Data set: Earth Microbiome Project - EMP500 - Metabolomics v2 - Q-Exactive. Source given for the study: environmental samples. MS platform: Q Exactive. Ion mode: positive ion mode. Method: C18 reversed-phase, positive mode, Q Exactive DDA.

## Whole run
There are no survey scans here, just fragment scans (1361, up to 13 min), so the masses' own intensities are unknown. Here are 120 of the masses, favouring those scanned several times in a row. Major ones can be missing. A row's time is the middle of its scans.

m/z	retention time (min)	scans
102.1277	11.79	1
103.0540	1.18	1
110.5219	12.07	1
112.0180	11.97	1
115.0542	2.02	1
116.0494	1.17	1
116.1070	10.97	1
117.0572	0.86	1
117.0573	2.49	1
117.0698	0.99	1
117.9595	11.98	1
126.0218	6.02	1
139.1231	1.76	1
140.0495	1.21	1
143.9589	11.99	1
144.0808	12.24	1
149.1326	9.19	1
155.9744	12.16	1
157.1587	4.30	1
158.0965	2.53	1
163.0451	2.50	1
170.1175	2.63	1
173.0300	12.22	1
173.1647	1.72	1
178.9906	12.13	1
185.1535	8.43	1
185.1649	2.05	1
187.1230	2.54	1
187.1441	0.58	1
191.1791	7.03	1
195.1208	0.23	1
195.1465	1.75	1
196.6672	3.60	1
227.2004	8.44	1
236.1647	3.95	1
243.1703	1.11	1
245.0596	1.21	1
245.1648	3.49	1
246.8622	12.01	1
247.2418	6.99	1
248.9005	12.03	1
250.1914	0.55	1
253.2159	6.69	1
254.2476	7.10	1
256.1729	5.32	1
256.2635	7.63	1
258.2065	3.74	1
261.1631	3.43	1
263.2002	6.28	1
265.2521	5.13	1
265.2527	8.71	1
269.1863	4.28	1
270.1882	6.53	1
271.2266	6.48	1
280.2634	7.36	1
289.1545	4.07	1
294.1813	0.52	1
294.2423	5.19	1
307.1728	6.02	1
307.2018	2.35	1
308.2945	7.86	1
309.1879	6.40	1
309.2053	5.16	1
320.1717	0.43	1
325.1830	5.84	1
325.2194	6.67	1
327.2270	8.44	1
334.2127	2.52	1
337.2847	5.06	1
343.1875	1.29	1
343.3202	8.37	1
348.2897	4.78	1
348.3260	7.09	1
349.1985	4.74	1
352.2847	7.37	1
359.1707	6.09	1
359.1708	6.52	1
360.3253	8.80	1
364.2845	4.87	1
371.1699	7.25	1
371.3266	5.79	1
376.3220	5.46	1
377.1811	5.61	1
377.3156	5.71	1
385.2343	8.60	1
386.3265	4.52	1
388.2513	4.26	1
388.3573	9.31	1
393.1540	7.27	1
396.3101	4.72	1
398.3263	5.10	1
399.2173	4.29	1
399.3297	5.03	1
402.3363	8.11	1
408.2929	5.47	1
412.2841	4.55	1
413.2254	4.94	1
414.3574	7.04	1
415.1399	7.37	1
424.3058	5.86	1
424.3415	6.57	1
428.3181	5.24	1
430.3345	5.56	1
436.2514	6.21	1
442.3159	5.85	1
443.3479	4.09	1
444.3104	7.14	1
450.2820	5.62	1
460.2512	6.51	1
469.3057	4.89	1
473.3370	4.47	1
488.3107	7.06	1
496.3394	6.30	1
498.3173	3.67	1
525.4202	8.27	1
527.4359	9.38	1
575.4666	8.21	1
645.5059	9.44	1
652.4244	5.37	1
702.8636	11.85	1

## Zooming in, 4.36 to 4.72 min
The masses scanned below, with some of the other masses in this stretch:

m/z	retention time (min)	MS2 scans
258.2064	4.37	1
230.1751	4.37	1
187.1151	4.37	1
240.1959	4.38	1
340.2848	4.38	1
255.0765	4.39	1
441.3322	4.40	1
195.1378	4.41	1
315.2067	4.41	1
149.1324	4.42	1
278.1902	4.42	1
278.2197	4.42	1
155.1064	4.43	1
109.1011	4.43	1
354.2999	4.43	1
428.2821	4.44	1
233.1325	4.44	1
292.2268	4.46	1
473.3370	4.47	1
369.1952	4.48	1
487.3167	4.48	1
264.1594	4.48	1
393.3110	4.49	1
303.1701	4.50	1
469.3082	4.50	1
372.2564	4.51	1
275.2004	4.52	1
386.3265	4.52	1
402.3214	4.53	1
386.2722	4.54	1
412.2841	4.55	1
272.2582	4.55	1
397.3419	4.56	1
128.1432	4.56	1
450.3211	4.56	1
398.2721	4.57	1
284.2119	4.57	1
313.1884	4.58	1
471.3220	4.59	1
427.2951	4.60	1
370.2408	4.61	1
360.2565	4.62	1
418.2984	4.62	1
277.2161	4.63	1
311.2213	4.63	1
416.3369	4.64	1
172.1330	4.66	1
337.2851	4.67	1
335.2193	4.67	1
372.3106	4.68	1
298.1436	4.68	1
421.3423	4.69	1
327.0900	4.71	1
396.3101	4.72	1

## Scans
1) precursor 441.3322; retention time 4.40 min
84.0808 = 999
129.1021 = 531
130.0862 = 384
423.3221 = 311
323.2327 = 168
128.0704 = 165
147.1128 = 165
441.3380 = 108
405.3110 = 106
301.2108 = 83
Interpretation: Assigned product ions: 130.0862 C6H12NO2+, 129.1021 C6H13N2O+, 84.0808 C5H10N+. Likely formula C24H44N2O5 ([M+H]+, ion C24H45N2O5+). Estimated probability 0.85. Likely class: Carboxylic acids and derivatives.

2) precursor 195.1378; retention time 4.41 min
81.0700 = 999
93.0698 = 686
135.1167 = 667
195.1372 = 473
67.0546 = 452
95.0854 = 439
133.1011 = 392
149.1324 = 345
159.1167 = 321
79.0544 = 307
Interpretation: Ion formula C12H19O2+; adduct and structure open. Estimated probability 1.00.

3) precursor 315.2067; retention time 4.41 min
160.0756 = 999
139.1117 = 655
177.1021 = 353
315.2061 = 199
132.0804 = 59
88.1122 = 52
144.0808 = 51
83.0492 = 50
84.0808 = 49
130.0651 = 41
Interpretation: Likely formula C19H26N2O2 ([M+H]+, ion C19H27N2O2+). Estimated probability 0.93. Likely class: Indoles and derivatives.

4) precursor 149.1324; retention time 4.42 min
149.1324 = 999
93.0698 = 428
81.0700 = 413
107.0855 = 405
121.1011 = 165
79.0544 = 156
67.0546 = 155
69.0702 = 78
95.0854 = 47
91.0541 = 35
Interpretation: Peaks explained: 107.0855 C8H11+, 93.0698 C7H9+, 81.0700 C6H9+. Ion formula C11H17+; adduct and structure open. Estimated probability 1.00.

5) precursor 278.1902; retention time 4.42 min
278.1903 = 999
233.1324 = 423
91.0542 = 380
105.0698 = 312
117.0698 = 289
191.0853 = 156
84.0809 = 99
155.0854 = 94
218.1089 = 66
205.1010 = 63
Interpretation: The precursor loses C2H7N (dimethylamine or ethylamine) to 233.1324. Marker ions: 91.0542 benzyl/tropylium. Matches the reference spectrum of Amitriptyline. Formula C20H23N, ion [M+H]+, structure CN(C)CCC=C1c2ccccc2CCc2ccccc21. Belongs to Benzenoids / Dibenzocycloheptenes.

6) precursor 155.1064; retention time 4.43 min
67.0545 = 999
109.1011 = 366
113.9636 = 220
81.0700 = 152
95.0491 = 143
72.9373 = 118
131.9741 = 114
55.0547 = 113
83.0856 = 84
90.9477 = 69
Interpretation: Assigned product ions: 109.1011 C8H13+, 95.0491 C6H7O+, 83.0856 C6H11+, 81.0700 C6H9+, 67.0545 C5H7+, 55.0547 C4H7+. Likely formula C9H14O2 ([M+H]+, ion C9H15O2+). Estimated probability 0.91.

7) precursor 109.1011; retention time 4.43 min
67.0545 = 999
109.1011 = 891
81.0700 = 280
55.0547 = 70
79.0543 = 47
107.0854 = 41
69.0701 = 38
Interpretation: Ion formula C8H13+; adduct and structure open. Estimated probability 1.00.

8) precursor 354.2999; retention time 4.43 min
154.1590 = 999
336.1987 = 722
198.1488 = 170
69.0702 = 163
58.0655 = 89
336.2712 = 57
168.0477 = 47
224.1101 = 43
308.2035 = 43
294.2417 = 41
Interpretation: Peaks explained: 198.1488 C11H20NO2+, 154.1590 C10H20N+, 69.0702 C5H9+. Ion formula C21H40NO3+; adduct and structure open. Estimated probability 0.96.

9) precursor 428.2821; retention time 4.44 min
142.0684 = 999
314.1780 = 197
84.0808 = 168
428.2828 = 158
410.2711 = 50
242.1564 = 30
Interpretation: Candidate ion formulas, none certain: C23H42NO4S+, score 0.74. The first would be C23H41NO4S as [M+H]+. Assuming C23H42NO4S+: fragment formulas: 314.1780 C16H28NO3S+, 142.0684 C7H12NS+.

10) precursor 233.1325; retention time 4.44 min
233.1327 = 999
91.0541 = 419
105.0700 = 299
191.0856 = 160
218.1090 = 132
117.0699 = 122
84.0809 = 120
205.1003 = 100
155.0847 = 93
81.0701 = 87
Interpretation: Fragment formulas: 105.0700 C8H9+, 91.0541 C7H7+. Precursor ion composition C18H17+; no structure assigned.

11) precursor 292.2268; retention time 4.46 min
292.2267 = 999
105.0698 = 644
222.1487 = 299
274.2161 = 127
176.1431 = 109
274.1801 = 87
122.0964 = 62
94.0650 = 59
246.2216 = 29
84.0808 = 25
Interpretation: Assigned product ions: 274.2161 C18H28NO+, 222.1487 C13H20NO2+, 176.1431 C12H18N+, 122.0964 C8H12N+, 105.0698 C8H9+, 94.0650 C6H8N+. Ion formula C18H30NO2+; adduct and structure open. Estimated probability 0.99.

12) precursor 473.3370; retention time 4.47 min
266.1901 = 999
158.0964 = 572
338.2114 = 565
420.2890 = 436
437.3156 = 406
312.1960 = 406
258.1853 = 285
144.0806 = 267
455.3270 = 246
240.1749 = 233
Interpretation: Assigned ions: 266.1901 C19H24N+, 158.0964 C11H12N+. Ion formula C28H45N2O4+; adduct and structure open. Estimated probability 0.99.

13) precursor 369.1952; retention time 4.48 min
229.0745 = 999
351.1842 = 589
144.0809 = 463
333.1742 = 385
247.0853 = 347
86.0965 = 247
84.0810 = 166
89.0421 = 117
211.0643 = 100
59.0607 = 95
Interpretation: Likely metal adduct ion. Estimated probability 0.60.

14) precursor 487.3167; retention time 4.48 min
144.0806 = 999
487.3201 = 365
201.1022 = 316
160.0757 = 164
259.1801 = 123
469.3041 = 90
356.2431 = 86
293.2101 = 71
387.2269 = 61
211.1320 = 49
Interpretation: Peaks explained: 201.1022 C12H13N2O+, 160.0757 C10H10NO+, 144.0806 C10H10N+. Likely formula C28H42N2O5 ([M+H]+, ion C28H43N2O5+). Estimated probability 0.82.

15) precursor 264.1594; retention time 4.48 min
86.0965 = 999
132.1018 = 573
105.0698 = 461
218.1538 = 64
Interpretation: Assigned ions: 218.1538 C14H20NO+, 132.1018 C6H14NO2+, 105.0698 C8H9+, 86.0965 C5H12N+. Likely formula C15H21NO3 ([M+H]+, ion C15H22NO3+). Estimated probability 0.99. Likely class: Carboxylic acids and derivatives.

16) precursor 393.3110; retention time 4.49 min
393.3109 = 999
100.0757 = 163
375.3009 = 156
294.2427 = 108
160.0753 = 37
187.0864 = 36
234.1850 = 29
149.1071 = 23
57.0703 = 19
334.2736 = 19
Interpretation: Fragments: 375.3009 C23H39N2O2+, 294.2427 C18H32NO2+, 100.0757 C5H10NO+. Ion formula C23H41N2O3+; adduct and structure open. Estimated probability 0.99.

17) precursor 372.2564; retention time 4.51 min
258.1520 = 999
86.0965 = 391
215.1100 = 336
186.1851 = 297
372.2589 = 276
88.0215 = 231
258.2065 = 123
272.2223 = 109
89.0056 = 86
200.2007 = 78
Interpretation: Assigned product ions: 258.2065 C14H28NO3+, 258.1520 C13H24NO2S+, 215.1100 C11H19O2S+, 186.1851 C11H24NO+, 88.0215 C3H6NS+, 86.0965 C5H12N+. Tentative composition C20H38NO3S+. Estimated probability 0.77.

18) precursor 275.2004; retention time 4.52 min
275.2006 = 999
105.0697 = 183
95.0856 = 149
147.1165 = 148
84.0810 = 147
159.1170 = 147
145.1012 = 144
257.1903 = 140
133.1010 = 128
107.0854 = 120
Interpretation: Losses from the precursor: H2O to 257.1903. Fragments with one fitting formula: 159.1170 C12H15+, 147.1165 C11H15+, 105.0697 C8H9+, 95.0856 C7H11+, 84.0810 C5H10N+. Commonly read as 84.0810 (lysine or pipecolate immonium), though other structures fit.

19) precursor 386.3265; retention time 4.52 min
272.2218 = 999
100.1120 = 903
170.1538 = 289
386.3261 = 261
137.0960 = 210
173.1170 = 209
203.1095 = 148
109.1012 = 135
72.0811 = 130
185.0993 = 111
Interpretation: Assigned product ions: 272.2218 C15H30NO3+, 100.1120 C6H14N+. Tentative composition C22H44NO4+. Estimated probability 0.89.

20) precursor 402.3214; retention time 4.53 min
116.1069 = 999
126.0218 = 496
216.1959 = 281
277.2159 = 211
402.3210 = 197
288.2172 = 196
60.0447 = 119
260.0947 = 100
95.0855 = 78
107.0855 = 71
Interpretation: Fragments with one fitting formula: 116.1069 C6H14NO+, 107.0855 C8H11+, 95.0855 C7H11+, 60.0447 C2H6NO+.

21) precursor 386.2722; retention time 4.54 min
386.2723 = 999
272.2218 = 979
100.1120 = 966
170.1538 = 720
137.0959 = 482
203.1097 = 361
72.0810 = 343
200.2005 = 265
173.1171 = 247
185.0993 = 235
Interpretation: Peaks explained: 272.2218 C15H30NO3+, 100.1120 C6H14N+. Tentative composition C21H40NO3S+. Estimated probability 0.80.

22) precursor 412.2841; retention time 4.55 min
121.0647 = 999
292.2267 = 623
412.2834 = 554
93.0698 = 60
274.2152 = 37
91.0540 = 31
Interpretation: Peaks explained: 292.2267 C18H30NO2+, 121.0647 C8H9O+. Likely formula C26H37NO3 ([M+H]+, ion C26H38NO3+). Estimated probability 0.78.

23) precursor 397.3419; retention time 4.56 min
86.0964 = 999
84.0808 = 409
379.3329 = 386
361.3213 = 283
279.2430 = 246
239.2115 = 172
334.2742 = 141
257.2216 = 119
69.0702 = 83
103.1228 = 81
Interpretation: Fragments: 379.3329 C23H43N2O2+, 86.0964 C5H12N+, 84.0808 C5H10N+. Likely formula C23H44N2O3 ([M+H]+, ion C23H45N2O3+). Estimated probability 0.75.

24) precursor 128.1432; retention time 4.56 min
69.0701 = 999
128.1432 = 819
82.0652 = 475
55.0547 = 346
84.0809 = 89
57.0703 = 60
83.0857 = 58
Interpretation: Fragment formulas: 69.0701 C5H9+, 55.0547 C4H7+. Ion formula C8H18N+; adduct and structure open. Estimated probability 1.00.

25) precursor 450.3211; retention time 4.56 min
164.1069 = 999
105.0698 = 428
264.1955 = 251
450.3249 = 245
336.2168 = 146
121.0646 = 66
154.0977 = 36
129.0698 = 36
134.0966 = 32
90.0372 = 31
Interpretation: Assigned ions: 336.2168 C19H30NO4+, 264.1955 C16H26NO2+, 164.1069 C10H14NO+, 105.0698 C8H9+. Level 4: C26H44NO5+.

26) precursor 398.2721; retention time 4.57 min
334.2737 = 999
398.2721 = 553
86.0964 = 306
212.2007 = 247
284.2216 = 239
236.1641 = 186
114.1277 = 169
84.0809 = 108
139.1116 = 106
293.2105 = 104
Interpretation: Peaks explained: 334.2737 C21H36NO2+, 284.2216 C16H30NO3+, 236.1641 C14H22NO2+, 212.2007 C13H26NO+, 114.1277 C7H16N+, 86.0964 C5H12N+. Best formula C22H39NO3S as [M+H]+; not identified further.

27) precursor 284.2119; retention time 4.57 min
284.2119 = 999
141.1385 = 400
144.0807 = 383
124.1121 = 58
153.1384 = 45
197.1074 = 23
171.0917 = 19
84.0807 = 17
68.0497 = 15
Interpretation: Fragment formulas: 197.1074 C13H13N2+, 171.0917 C11H11N2+, 153.1384 C9H17N2+, 144.0807 C10H10N+, 141.1385 C8H17N2+, 124.1121 C8H14N+. Likely formula C18H25N3 ([M+H]+, ion C18H26N3+). Estimated probability 0.99. Likely class: Indoles and derivatives.
Candidates for C18H25N3 [M+H]+, with the chance of each:
- 13% CC(C)C1CN2Cc3[nH]c4ccccc4c3CC2CN1C
- 7% CCCNC1CCN2CCc3c([nH]c4ccccc34)C2C1
- 7% CC(C)NC1CCN2CCc3c([nH]c4ccccc34)C2C1 (in silico)
- 73% not listed

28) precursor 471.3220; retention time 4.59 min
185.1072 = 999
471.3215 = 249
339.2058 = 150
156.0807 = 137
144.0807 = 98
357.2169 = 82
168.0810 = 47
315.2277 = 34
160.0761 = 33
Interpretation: Assigned ions: 357.2169 C21H29N2O3+, 339.2058 C21H27N2O2+, 185.1072 C12H13N2+, 168.0810 C12H10N+, 156.0807 C11H10N+, 144.0807 C10H10N+. Tentative composition C28H43N2O4+. Estimated probability 0.76.

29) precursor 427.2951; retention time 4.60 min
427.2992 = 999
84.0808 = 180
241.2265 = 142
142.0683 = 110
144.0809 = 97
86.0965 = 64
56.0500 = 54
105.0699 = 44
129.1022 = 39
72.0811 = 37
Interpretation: Fragments with one fitting formula: 144.0809 C10H10N+, 129.1022 C6H13N2O+, 105.0699 C8H9+, 86.0965 C5H12N+, 84.0808 C5H10N+. Commonly read as 86.0965 (leucine or isoleucine immonium), 84.0808 (lysine or pipecolate immonium), though other structures fit.

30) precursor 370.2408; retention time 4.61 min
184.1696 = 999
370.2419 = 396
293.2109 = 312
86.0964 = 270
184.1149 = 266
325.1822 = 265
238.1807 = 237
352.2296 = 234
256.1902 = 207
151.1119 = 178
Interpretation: Fragment formulas: 293.2109 C18H29O3+, 184.1696 C11H22NO+, 184.1149 C10H18NS+, 86.0964 C5H12N+. Tentative composition C20H36NO3S+. Estimated probability 0.80.

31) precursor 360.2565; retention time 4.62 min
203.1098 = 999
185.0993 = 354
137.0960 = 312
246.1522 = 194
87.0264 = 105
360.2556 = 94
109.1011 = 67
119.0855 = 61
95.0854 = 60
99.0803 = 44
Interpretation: Assigned product ions: 203.1098 C10H19O2S+, 185.0993 C10H17OS+. Tentative composition C19H38NO3S+. Estimated probability 0.76.

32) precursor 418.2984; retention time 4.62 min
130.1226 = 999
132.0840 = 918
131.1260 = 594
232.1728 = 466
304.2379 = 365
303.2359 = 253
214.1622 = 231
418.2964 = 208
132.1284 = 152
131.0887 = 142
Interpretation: Fragment formulas: 132.0840 C6H14NS+, 130.1226 C7H16NO+. Tentative composition C22H44NO4S+. Estimated probability 0.73.

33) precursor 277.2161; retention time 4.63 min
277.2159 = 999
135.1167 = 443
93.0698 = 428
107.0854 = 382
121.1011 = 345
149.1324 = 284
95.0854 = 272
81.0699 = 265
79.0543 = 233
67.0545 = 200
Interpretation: Peaks explained: 149.1324 C11H17+, 135.1167 C10H15+, 121.1011 C9H13+, 107.0854 C8H11+, 95.0854 C7H11+, 93.0698 C7H9+. Ion formula C18H29O2+; adduct and structure open. Estimated probability 1.00.

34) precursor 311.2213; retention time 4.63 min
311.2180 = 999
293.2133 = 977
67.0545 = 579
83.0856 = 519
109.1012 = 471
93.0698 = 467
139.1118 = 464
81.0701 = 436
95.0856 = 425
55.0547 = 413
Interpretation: Fragments with one fitting formula: 139.1118 C9H15O+, 109.1012 C8H13+, 93.0698 C7H9+, 83.0856 C6H11+, 67.0545 C5H7+.

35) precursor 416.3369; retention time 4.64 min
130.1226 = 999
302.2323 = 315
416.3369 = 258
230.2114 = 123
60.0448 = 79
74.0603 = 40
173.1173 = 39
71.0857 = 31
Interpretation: Fragments: 302.2323 C16H32NO4+, 230.2114 C13H28NO2+, 130.1226 C7H16NO+, 60.0448 C2H6NO+. Precursor ion composition C23H46NO5+; no structure assigned.

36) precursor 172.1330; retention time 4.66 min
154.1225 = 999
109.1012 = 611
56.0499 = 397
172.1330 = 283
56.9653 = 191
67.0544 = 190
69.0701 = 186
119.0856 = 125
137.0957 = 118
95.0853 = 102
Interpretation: Assigned product ions: 154.1225 C9H16NO+, 119.0856 C9H11+, 109.1012 C8H13+, 69.0701 C5H9+, 67.0544 C5H7+, 56.0499 C3H6N+. Likely formula C9H17NO2 ([M+H]+, ion C9H18NO2+). Estimated probability 0.75.

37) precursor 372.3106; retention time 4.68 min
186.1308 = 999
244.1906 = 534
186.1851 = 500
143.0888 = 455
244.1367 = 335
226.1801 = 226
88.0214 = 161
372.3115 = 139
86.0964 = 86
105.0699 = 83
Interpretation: Assigned product ions: 244.1906 C13H26NO3+, 186.1851 C11H24NO+. Tentative composition C21H42NO4+. Much of the strong signal is not assigned to this ion.

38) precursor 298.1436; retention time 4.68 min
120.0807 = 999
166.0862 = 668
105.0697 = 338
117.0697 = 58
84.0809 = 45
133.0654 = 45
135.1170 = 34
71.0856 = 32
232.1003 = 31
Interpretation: Fragments: 166.0862 C9H12NO2+, 133.0654 C9H9O+, 120.0807 C8H10N+, 117.0697 C9H9+, 105.0697 C8H9+, 84.0809 C5H10N+. Likely formula C18H19NO3 ([M+H]+, ion C18H20NO3+). Estimated probability 0.98. Likely class: Carboxylic acids and derivatives.

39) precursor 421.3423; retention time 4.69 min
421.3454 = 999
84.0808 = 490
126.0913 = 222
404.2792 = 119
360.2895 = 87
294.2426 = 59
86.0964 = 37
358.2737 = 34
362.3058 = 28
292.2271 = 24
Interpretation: Candidate ion formulas, none certain: C25H45N2O3+, score 0.75. The first would be C25H44N2O3 as [M+H]+. Assuming C25H45N2O3+: assigned product ions: 126.0913 C7H12NO+, 84.0808 C5H10N+.

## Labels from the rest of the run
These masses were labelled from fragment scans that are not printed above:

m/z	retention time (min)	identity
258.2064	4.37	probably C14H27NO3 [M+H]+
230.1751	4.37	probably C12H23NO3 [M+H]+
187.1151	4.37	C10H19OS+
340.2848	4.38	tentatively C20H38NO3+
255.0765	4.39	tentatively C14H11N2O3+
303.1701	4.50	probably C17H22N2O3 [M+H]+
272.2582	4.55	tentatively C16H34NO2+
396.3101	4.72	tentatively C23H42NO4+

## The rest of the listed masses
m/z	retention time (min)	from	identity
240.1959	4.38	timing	probably [M+H-H2O]+ of the molecule that gives 258.2064 (C14H27NO3)
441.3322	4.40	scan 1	probably C24H44N2O5 [M+H]+
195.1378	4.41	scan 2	C12H19O2+
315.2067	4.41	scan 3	probably C19H26N2O2 [M+H]+
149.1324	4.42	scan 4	C11H17+
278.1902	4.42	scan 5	putatively Amitriptyline, C20H23N [M+H]+
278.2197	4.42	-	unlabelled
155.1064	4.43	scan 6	probably C9H14O2 [M+H]+
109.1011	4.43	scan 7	C8H13+
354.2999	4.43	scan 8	C21H40NO3+
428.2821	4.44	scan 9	unlabelled
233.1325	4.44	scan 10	C18H17+
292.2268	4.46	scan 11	C18H30NO2+
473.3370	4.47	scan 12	C28H45N2O4+
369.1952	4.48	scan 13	probably a metal adduct ion
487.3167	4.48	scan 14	probably C28H42N2O5 [M+H]+
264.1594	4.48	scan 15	probably C15H21NO3 [M+H]+
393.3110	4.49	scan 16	C23H41N2O3+
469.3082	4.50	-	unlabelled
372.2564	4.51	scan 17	tentatively C20H38NO3S+
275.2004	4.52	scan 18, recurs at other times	unlabelled (perhaps background, or a peak's tail)
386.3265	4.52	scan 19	tentatively C22H44NO4+
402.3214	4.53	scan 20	unlabelled
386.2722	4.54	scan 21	tentatively C21H40NO3S+
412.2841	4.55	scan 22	probably C26H37NO3 [M+H]+
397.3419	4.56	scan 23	probably C23H44N2O3 [M+H]+
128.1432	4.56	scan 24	C8H18N+
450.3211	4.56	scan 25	C26H44NO5+
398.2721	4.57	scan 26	probably C22H39NO3S [M+H]+
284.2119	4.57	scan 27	probably C18H25N3 [M+H]+
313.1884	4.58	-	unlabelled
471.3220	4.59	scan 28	tentatively C28H43N2O4+
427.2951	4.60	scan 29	unlabelled
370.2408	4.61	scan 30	tentatively C20H36NO3S+
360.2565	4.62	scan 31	tentatively C19H38NO3S+
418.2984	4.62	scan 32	tentatively C22H44NO4S+
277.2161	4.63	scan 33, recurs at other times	C18H29O2+ (perhaps background, or a peak's tail)
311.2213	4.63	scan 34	unlabelled
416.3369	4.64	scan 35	C23H46NO5+
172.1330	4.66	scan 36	probably C9H17NO2 [M+H]+
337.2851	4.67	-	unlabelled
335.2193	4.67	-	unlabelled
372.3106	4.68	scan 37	tentatively C21H42NO4+ (the spectrum may be mixed)
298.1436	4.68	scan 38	probably C18H19NO3 [M+H]+
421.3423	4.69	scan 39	unlabelled
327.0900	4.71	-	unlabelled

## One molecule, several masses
- At 4.37 min, 2 masses probably come from one molecule, C14H27NO3: 258.2064 [M+H]+ and 240.1959 [M+H-H2O]+.